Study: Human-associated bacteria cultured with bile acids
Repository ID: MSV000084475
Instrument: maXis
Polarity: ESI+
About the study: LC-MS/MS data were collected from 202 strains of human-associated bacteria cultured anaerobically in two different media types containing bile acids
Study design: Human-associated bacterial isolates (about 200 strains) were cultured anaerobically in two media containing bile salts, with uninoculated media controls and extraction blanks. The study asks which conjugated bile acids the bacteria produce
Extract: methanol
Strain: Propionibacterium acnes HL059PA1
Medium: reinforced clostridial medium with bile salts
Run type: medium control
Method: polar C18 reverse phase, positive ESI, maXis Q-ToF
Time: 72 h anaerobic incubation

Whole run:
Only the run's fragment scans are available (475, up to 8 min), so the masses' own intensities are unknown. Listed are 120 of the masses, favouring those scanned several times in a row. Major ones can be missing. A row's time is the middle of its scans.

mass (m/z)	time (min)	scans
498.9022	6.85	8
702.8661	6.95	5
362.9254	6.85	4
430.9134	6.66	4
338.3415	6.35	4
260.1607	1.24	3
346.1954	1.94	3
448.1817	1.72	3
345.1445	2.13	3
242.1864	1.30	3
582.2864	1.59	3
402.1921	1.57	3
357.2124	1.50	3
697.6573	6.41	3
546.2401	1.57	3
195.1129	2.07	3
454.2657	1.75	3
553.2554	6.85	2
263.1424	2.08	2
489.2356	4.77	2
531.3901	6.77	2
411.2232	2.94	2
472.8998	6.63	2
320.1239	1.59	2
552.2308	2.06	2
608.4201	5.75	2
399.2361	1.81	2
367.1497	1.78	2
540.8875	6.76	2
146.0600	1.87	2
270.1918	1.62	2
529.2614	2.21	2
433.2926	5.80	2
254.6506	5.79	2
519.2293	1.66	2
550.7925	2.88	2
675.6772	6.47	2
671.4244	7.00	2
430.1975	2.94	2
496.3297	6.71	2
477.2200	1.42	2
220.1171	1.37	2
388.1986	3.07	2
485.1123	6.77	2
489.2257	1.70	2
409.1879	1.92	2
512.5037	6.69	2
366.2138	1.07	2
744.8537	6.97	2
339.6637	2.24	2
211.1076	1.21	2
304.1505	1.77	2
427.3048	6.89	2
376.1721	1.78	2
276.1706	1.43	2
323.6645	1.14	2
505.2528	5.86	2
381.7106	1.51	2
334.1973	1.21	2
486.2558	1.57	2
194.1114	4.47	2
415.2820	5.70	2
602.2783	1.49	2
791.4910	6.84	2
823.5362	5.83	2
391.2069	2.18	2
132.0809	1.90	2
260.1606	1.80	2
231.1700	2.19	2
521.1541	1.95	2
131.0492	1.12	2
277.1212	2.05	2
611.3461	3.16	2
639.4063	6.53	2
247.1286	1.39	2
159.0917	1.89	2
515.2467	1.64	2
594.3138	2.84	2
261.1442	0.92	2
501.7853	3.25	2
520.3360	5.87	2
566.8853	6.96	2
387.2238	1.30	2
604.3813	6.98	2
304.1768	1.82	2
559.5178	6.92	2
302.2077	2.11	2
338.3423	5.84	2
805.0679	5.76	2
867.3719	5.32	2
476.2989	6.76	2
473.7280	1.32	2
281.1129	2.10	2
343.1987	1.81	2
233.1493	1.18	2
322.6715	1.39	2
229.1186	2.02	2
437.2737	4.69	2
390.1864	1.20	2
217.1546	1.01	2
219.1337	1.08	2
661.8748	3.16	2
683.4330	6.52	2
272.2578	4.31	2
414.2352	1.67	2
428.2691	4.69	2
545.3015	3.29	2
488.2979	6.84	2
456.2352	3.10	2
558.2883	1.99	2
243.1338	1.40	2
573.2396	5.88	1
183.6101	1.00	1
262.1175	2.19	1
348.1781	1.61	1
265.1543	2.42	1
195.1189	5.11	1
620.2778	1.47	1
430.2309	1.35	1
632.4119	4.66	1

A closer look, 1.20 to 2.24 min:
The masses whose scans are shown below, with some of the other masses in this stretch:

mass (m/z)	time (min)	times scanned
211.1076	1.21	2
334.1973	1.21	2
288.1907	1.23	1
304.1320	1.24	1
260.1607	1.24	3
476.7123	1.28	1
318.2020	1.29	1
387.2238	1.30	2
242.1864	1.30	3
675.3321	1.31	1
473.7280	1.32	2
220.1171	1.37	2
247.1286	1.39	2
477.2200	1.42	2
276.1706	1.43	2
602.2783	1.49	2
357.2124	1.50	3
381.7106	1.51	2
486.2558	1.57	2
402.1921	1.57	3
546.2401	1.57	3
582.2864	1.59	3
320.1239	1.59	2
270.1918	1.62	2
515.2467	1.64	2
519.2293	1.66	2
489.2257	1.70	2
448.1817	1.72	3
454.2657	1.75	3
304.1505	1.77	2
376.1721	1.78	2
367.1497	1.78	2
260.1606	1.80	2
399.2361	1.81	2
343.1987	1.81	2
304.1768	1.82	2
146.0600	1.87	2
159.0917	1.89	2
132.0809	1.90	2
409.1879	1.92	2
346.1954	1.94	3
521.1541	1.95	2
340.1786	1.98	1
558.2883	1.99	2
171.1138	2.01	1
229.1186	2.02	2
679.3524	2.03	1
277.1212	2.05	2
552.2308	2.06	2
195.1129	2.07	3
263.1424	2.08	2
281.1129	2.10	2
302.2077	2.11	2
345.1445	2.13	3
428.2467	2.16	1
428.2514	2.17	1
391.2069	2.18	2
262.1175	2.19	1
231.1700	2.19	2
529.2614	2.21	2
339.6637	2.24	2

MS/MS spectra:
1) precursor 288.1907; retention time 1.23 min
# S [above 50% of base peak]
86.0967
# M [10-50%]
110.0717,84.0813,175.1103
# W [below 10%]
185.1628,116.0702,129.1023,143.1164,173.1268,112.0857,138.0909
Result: Ion formula probably C13H26N3O4+.
Assigned peaks: 84.0813: C5H10N+ | 86.0967: C5H12N+ | 110.0717: C5H8N3+ | 116.0702: C5H10NO2+ | 129.1023: C6H13N2O+ | 138.0909: C8H12NO+ | 175.1103: C10H13N3+•

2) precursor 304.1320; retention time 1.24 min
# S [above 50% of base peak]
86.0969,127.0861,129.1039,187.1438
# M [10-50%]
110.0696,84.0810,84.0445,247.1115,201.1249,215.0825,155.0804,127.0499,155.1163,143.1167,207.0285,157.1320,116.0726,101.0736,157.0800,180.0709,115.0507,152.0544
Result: Ion C12H22N3O4S+, likely [M+H]+ of C12H21N3O4S; structure open. This scan alone may not settle the call.
Ranked candidates for C12H21N3O4S [M+H]+: 12% Gly-Pro-Met, CSCCC(NC(=O)C1CCCN1C(=O)CN)C(=O)O | 88% not listed
Assigned peaks: 84.0445: C4H6NO+ | 84.0810: C5H10N+ | 86.0969: C5H12N+ | 115.0507: C4H7N2O2+ | 127.0499: C5H7N2O2+ | 127.0861: C6H11N2O+ | 157.0800: C7H13N2S+ | 180.0709: C9H12N2S+• | 187.1438: C9H19N2O2+ | 201.1249: C12H15N3+• | 247.1115: C10H19N2O3S+ loss of C2H3NO

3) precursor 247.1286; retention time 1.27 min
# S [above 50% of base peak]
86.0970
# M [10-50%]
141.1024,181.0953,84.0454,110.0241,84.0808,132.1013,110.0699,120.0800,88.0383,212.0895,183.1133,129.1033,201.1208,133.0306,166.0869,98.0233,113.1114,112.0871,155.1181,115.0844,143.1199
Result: Tentatively aspartylleucine, CC(C)CC(NC(=O)C(N)CC(=O)O)C(=O)O or a related isomer (C10H18N2O5, [M+H]+).
Assigned peaks: 84.0454: C4H6NO+ | 84.0808: C5H10N+ | 86.0970: C5H12N+ | 88.0383: C3H6NO2+ | 98.0233: C4H4NO2+ | 110.0241: C5H4NO2+ | 120.0800: C8H10N+ | 132.1013: C6H14NO2+ | 141.1024: C7H13N2O+ | 155.1181: C8H15N2O+ loss of C2H4O4 | 166.0869: C9H12NO2+ | 183.1133: C9H15N2O2+ loss of CH2O2 + H2O

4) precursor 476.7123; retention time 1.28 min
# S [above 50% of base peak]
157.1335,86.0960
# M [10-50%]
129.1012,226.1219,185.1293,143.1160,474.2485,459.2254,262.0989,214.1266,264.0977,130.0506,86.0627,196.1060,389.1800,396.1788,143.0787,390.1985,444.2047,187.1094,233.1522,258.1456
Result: Small ions: 130.0506 C5H8NO3+, 86.0960 C5H12N+. Often a marker: 86.0960 (leucine or isoleucine immonium); isomers are possible.

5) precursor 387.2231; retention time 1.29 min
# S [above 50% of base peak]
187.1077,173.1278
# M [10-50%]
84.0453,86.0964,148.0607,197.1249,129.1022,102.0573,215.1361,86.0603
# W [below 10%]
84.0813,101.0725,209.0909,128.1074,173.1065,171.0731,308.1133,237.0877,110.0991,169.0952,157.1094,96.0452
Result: Ion formula probably C17H31N4O6+.
Assigned peaks: 84.0453: C4H6NO+ | 84.0813: C5H10N+ | 86.0603: C4H8NO+ | 86.0964: C5H12N+ | 96.0452: C5H6NO+ | 128.1074: C7H14NO+ | 129.1022: C6H13N2O+ | 148.0607: C5H10NO4+ | 173.1065: C11H13N2+ | 173.1278: C8H17N2O2+ | 187.1077: C8H15N2O3+ | 197.1249: C5H17N4O4+ | 209.0909: C10H13N2O3+

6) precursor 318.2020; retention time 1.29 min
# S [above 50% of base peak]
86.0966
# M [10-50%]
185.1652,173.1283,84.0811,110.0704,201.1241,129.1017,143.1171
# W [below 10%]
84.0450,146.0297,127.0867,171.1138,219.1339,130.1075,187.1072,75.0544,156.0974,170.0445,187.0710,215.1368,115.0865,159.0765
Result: Ion C14H28N3O5+, likely [M+H]+ of C14H27N3O5; structure open.
Ranked candidates for C14H27N3O5 [M+H]+: 7% Val-Leu-Ser, CC(C)CC(NC(=O)C(N)C(C)C)C(=O)NC(CO)C(=O)O | 4% Leu-Ser-Val, CC(C)CC(N)C(=O)NC(CO)C(=O)NC(C(=O)O)C(C)C | 4% Ser-Leu-Val, CC(C)CC(NC(=O)C(N)CO)C(=O)NC(C(=O)O)C(C)C | 3% Val-Ile-Ser, CCC(C)C(NC(=O)C(N)C(C)C)C(=O)NC(CO)C(=O)O | 82% not listed
Assigned peaks: 75.0544: C2H7N2O+ | 84.0450: C4H6NO+ | 84.0811: C5H10N+ | 86.0966: C5H12N+ | 110.0704: C5H8N3+ | 115.0865: C5H11N2O+ | 127.0867: C6H11N2O+ | 129.1017: C6H13N2O+ | 143.1171: C7H15N2O+ | 159.0765: C6H11N2O3+ | 170.0445: C7H8NO4+ | 171.1138: C8H15N2O2+ | 173.1283: C8H17N2O2+ | 185.1652: C10H21N2O+ | 187.0710: C7H11N2O4+ | 187.1072: C8H15N2O3+ | 201.1241: C9H17N2O3+ | 219.1339: C9H19N2O4+ loss of C5H9NO

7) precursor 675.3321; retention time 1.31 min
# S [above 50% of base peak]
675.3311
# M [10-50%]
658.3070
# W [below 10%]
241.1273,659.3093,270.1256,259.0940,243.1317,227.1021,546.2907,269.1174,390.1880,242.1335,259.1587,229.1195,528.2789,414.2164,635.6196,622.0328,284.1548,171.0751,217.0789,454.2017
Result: Ion C27H47N8O12+, likely [M+H]+ of C27H46N8O12; structure open. This scan alone may not settle the call.
Ranked candidates for C27H46N8O12 [M+H]+: 12% CC(C)CC(NC(=O)C(CCC(=O)O)NC(=O)C(N)CCCN=C(N)N)C(=O)NC(CCC(=O)O)C(=O)NC(CCC(=O)O)C(=O)O | 3% CCC(C)C(NC(=O)C(CCC(=O)O)NC(=O)C(N)CCCNC(=N)N)C(=O)NC(CCC(=O)O)C(=O)NC(CCC(=O)O)C(=O)O (in silico) | 85% not listed
Assigned peaks: 171.0751: C5H9N5O2+• | 227.1021: C10H15N2O4+ | 241.1273: C9H21O7+ | 269.1174: C17H17O3+ | 270.1256: C17H18O3+• | 658.3070: C27H44N7O12+ loss of NH3 | 675.3311: C27H47N8O12+ precursor

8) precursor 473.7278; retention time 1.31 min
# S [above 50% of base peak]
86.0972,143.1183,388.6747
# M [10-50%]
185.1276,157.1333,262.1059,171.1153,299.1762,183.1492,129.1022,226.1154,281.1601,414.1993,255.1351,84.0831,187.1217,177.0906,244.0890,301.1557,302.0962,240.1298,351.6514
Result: Small ions: 143.1183 C7H15N2O+, 86.0972 C5H12N+. Often a marker: 86.0972 (leucine or isoleucine immonium); isomers are possible.

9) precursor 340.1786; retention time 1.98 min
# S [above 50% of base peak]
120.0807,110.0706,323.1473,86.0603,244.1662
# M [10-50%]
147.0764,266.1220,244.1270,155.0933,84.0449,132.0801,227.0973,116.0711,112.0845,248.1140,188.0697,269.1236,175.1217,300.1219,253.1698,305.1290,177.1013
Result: Ion formula probably C18H22N5O2+. This scan alone may not settle the call.

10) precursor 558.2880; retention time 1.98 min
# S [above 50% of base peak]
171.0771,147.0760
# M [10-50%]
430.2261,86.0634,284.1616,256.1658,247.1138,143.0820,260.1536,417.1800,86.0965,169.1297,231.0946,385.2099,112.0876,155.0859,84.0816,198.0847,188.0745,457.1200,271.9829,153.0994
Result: Ion C23H40N7O9+, likely [M+H]+ of C23H39N7O9; structure open. This scan alone may not settle the call.
Assigned peaks: 84.0816: C5H10N+ | 86.0965: C5H12N+ | 112.0876: C5H10N3+ | 143.0820: C6H11N2O2+ | 147.0760: C5H11N2O3+ | 155.0859: C12H11+ | 171.0771: C7H11N2O3+ | 231.0946: C4H15N4O7+ | 247.1138: C7H15N6O4+ | 256.1658: C12H22N3O3+ | 430.2261: C13H32N7O9+

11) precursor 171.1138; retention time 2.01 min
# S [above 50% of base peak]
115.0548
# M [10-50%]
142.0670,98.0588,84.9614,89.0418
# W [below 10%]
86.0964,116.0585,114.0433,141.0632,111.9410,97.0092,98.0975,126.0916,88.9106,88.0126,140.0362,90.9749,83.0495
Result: Ion formula probably C8H15N2O2+. Some main peaks are unassigned, so the spectrum may be mixed.

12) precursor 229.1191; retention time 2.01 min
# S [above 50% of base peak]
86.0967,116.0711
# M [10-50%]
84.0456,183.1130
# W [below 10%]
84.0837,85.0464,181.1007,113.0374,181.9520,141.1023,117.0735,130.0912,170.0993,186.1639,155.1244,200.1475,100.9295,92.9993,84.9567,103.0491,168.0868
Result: Composition C10H17N2O4+; not identified further. Class: Carboxylic acids and derivatives. This scan alone may not settle the call.
Assigned peaks: 86.0967: C5H12N+ | 116.0711: C5H10NO2+ | 141.1023: C7H13N2O+ loss of C3H4O3 | 183.1130: C9H15N2O2+ loss of CH2O2

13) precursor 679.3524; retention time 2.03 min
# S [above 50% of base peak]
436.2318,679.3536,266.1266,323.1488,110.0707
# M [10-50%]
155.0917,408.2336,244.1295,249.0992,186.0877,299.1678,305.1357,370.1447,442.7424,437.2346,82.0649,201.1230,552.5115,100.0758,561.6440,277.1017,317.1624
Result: Ion formula probably C29H47N10O9+.
Ranked candidates for C29H46N10O9 [M+H]+: 38% CC(C)CC(NC(=O)CNC(=O)C(CCC(N)=O)NC(=O)C(N)Cc1cnc[nH]1)C(=O)N1CCCC1C(=O)NC(CCC(N)=O)C(=O)O | 62% not listed
Assigned peaks: 82.0649: C5H8N+ | 100.0758: C5H10NO+ | 110.0707: C5H8N3+ | 186.0877: C7H12N3O3+ | 201.1230: C9H17N2O3+ | 249.0992: C11H13N4O3+ | 679.3536: C29H47N10O9+ precursor

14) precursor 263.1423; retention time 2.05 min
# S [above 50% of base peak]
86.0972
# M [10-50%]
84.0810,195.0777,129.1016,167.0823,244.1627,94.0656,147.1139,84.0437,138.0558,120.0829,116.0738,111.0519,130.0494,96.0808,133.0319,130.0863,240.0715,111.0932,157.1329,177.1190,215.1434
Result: Ion C11H23N2O3S+, likely [M+H]+ of C11H22N2O3S; structure open. Class: Carboxylic acids and derivatives. This scan alone may not settle the call.
Assigned peaks: 84.0437: C4H6NO+ | 84.0810: C5H10N+ | 86.0972: C5H12N+ | 94.0656: C6H8N+ | 96.0808: C6H10N+ | 129.1016: C6H13N2O+ | 130.0494: C5H8NO3+ | 130.0863: C6H12NO2+ | 133.0319: C5H9O2S+ | 138.0558: C7H8NO2+ | 157.1329: C8H17N2O+ | 167.0823: C8H11N2O2+

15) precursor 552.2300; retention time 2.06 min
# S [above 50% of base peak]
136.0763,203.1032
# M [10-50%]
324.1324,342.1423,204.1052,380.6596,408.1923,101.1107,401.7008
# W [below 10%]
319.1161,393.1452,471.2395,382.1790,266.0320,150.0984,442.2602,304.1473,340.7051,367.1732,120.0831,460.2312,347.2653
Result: Ion C24H34N5O10+, likely [M+H]+ of C24H33N5O10; structure open. This scan alone may not settle the call.
Ranked candidates for C24H33N5O10 [M+H]+: 44% CC(NC(=O)C(N)CC(=O)O)C(=O)NC(Cc1ccc(O)cc1)C(=O)N1CCCC1C(=O)NC(CO)C(=O)O | 56% not listed
Assigned peaks: 136.0763: C8H10NO+ | 203.1032: C8H15N2O4+ | 304.1473: C7H22N5O8+ | 324.1324: C18H18N3O3+ | 393.1452: C22H21N2O5+ | 408.1923: C23H26N3O4+

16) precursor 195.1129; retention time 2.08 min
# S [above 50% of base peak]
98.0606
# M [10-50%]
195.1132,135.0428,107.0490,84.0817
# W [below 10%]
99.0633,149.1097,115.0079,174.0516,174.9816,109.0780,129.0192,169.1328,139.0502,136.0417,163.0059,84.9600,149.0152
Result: Composition C10H15N2O2+; not identified further. This scan alone may not settle the call.
Assigned peaks: 84.0817: C5H10N+ | 98.0606: C5H8NO+ loss of C5H7NO | 107.0490: C7H7O+ loss of C3H8N2O | 139.0502: C6H7N2O2+ loss of C4H8 | 195.1132: C10H15N2O2+ precursor

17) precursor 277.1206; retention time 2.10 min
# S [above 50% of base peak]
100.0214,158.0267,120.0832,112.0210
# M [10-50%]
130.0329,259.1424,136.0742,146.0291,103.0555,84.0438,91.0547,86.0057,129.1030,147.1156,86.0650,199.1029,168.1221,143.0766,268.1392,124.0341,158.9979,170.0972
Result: Small ions: 170.0972 C12H12N+, 129.1030 C6H13N2O+, 91.0547 C7H7+, 84.0438 C4H6NO+. Often a marker: 91.0547 (benzyl or tropylium), 84.0438 (glutamate or glutamine fragment); isomers are possible.

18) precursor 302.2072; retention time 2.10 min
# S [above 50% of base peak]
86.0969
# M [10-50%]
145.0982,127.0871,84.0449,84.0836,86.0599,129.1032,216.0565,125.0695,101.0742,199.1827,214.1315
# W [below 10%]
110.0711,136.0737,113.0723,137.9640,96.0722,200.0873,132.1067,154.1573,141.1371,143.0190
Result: Ion formula probably C14H28N3O4+. This scan alone may not settle the call.
Ranked candidates for C14H27N3O4 [M+H]+: 12% Ile-Gly-Ile, CCC(C)C(N)C(=O)NCC(=O)NC(C(=O)O)C(C)CC | 5% Ile-Leu-Gly, CCC(C)C(N)C(=O)NC(CC(C)C)C(=O)NCC(=O)O | 5% Ile-Ile-Gly, CCC(C)C(N)C(=O)NC(C(=O)NCC(=O)O)C(C)CC | 4% Leu-Ile-Gly, CCC(C)C(NC(=O)C(N)CC(C)C)C(=O)NCC(=O)O | 74% not listed
Assigned peaks: 84.0449: C4H6NO+ | 86.0599: C4H8NO+ | 86.0969: C5H12N+ | 110.0711: C5H8N3+ | 127.0871: C6H11N2O+ | 129.1032: C6H13N2O+

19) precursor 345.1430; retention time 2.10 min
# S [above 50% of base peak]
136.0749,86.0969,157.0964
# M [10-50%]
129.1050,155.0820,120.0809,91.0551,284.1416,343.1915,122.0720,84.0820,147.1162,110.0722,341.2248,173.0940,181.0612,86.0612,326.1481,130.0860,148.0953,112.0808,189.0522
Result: Tentatively Tyr-Tyr, NC(Cc1ccc(O)cc1)C(=O)NC(Cc1ccc(O)cc1)C(=O)O or a related isomer (C18H20N2O5, [M+H]+). This scan alone may not settle the call.
Ranked candidates for C18H20N2O5 [M+H]+: 26% Tyr-Tyr, NC(Cc1ccc(O)cc1)C(=O)NC(Cc1ccc(O)cc1)C(=O)O | 74% not listed
Assigned peaks: 86.0969: C5H12N+ | 91.0551: C7H7+ | 120.0809: C8H10N+ | 122.0720: C8H10O+• | 130.0860: C6H12NO2+ | 136.0749: C8H10NO+ | 147.1162: C11H15+ | 155.0820: C7H11N2O2+ | 157.0964: C7H13N2O2+ | 181.0612: C8H9N2O3+

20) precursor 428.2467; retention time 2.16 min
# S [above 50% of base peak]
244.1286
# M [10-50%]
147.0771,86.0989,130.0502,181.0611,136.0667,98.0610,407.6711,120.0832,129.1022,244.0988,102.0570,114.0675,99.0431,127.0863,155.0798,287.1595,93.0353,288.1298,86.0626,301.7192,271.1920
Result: Small ions: 130.0502 C5H8NO3+, 98.0610 C5H8NO+.

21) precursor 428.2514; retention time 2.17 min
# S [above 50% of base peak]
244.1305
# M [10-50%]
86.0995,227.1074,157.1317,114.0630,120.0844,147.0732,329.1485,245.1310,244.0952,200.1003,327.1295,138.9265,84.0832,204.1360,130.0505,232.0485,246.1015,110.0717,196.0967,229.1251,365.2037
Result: Ion C19H34N5O6+, likely [M+H]+ of C19H33N5O6; structure open. This scan alone may not settle the call.
Ranked candidates for C19H33N5O6 [M+H]+: 11% CCC(C)C(NC(=O)C(C)N)C(=O)N1CCCC1C(=O)NC(CCC(N)=O)C(=O)O (in silico) | 7% CC(C)CC(NC(=O)C(C)N)C(=O)N1CCCC1C(=O)NC(CCC(N)=O)C(=O)O (in silico) | 82% not listed
Assigned peaks: 110.0717: C5H8N3+ | 130.0505: C5H8NO3+ | 196.0967: C10H14NO3+ | 227.1074: C15H15O2+ | 232.0485: C11H8N2O4+• | 244.0952: C11H16O6+• | 327.1295: C13H19N4O6+ | 365.2037: C17H27N5O4+•

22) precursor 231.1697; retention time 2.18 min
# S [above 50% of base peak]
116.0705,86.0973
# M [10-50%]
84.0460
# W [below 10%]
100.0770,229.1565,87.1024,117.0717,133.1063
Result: Ion C11H23N2O3+, likely [M+H]+ of C11H22N2O3; structure open. This scan alone may not settle the call.
Assigned peaks: 86.0973: C5H12N+ | 116.0705: C5H10NO2+

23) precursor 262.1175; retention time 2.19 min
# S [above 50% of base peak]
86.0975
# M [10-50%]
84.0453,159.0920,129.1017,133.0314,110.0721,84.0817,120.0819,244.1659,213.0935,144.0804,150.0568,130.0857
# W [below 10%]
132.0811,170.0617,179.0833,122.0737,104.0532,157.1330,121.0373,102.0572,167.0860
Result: Small ions: 159.0920 C10H11N2+, 144.0804 C10H10N+, 132.0811 C9H10N+, 84.0817 C5H10N+, 84.0453 C4H6NO+. Often a marker: 159.0920 (tryptophan immonium), 84.0817 (lysine or pipecolate immonium), 84.0453 (glutamate or glutamine fragment); isomers are possible.

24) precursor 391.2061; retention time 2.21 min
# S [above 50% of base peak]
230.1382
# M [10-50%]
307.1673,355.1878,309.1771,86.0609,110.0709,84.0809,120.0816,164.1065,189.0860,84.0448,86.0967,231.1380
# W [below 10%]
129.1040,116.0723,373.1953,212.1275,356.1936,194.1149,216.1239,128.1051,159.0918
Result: Ion C17H31N2O8+, likely [M+H]+ of C17H30N2O8; structure open. This scan alone may not settle the call.
Ranked candidates for C17H30N2O8 [M+H]+: 14% CC(C)CC(NCC(=O)C(O)C(O)C(O)CO)C(=O)N1CCCC1C(=O)O (in silico) | 86% not listed
Assigned peaks: 84.0448: C4H6NO+ | 84.0809: C5H10N+ | 86.0609: C4H8NO+ | 86.0967: C5H12N+ | 120.0816: C8H10N+ | 159.0918: C10H11N2+ | 164.1065: C10H14NO+ | 189.0860: C7H13N2O4+ | 212.1275: C11H18NO3+ | 216.1239: C10H18NO4+ | 230.1382: C11H20NO4+ | 231.1380: C15H19O2+ | 355.1878: C17H27N2O6+ loss of 2 H2O | 373.1953: C17H29N2O7+ loss of H2O

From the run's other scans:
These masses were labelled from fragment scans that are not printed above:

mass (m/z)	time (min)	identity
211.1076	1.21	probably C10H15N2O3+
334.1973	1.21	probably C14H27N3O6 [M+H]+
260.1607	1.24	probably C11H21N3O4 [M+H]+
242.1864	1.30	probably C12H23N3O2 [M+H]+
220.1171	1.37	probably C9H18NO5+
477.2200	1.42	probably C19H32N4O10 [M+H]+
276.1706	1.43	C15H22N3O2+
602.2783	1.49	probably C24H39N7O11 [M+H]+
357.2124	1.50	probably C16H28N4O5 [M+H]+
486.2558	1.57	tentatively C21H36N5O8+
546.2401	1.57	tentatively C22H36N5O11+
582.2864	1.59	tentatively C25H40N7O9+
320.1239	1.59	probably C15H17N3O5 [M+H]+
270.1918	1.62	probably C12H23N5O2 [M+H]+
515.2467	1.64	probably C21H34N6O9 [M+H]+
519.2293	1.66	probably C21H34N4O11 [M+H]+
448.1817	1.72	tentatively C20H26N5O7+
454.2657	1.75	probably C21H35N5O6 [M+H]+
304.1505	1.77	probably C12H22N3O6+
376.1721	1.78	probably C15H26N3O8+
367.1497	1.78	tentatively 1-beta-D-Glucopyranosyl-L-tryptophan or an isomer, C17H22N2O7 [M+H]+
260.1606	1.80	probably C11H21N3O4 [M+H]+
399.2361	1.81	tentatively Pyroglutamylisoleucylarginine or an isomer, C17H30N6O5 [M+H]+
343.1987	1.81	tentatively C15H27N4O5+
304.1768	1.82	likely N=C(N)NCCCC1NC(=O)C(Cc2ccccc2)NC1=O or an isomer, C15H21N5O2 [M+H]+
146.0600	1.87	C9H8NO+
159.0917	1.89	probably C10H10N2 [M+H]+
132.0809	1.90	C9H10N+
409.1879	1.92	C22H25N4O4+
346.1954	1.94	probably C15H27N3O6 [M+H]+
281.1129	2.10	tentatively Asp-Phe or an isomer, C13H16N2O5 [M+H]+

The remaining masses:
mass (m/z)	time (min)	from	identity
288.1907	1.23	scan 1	tentatively C13H26N3O4+
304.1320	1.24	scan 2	probably C12H21N3O4S [M+H]+
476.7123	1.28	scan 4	unlabelled
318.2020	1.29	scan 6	probably C14H27N3O5 [M+H]+
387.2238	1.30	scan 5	tentatively C17H31N4O6+
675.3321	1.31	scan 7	probably C27H46N8O12 [M+H]+
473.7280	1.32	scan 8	unlabelled
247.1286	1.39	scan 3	tentatively aspartylleucine or an isomer, C10H18N2O5 [M+H]+
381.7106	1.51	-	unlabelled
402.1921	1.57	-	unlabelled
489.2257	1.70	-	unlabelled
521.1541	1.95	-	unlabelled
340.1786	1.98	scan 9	tentatively C18H22N5O2+
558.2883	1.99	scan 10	probably C23H39N7O9 [M+H]+
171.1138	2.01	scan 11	tentatively C8H15N2O2+ (the spectrum may be mixed)
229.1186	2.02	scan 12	probably C10H17N2O4+
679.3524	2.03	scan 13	tentatively C29H47N10O9+
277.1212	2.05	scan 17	unlabelled
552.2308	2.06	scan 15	probably C24H33N5O10 [M+H]+
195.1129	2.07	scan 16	probably C10H15N2O2+
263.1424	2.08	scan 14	probably C11H22N2O3S [M+H]+
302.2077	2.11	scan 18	tentatively C14H28N3O4+
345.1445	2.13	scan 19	tentatively Tyr-Tyr or an isomer, C18H20N2O5 [M+H]+
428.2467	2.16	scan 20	unlabelled
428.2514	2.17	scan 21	probably C19H33N5O6 [M+H]+
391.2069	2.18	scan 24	probably C17H30N2O8 [M+H]+
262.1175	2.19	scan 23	unlabelled
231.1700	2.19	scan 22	probably C11H22N2O3 [M+H]+
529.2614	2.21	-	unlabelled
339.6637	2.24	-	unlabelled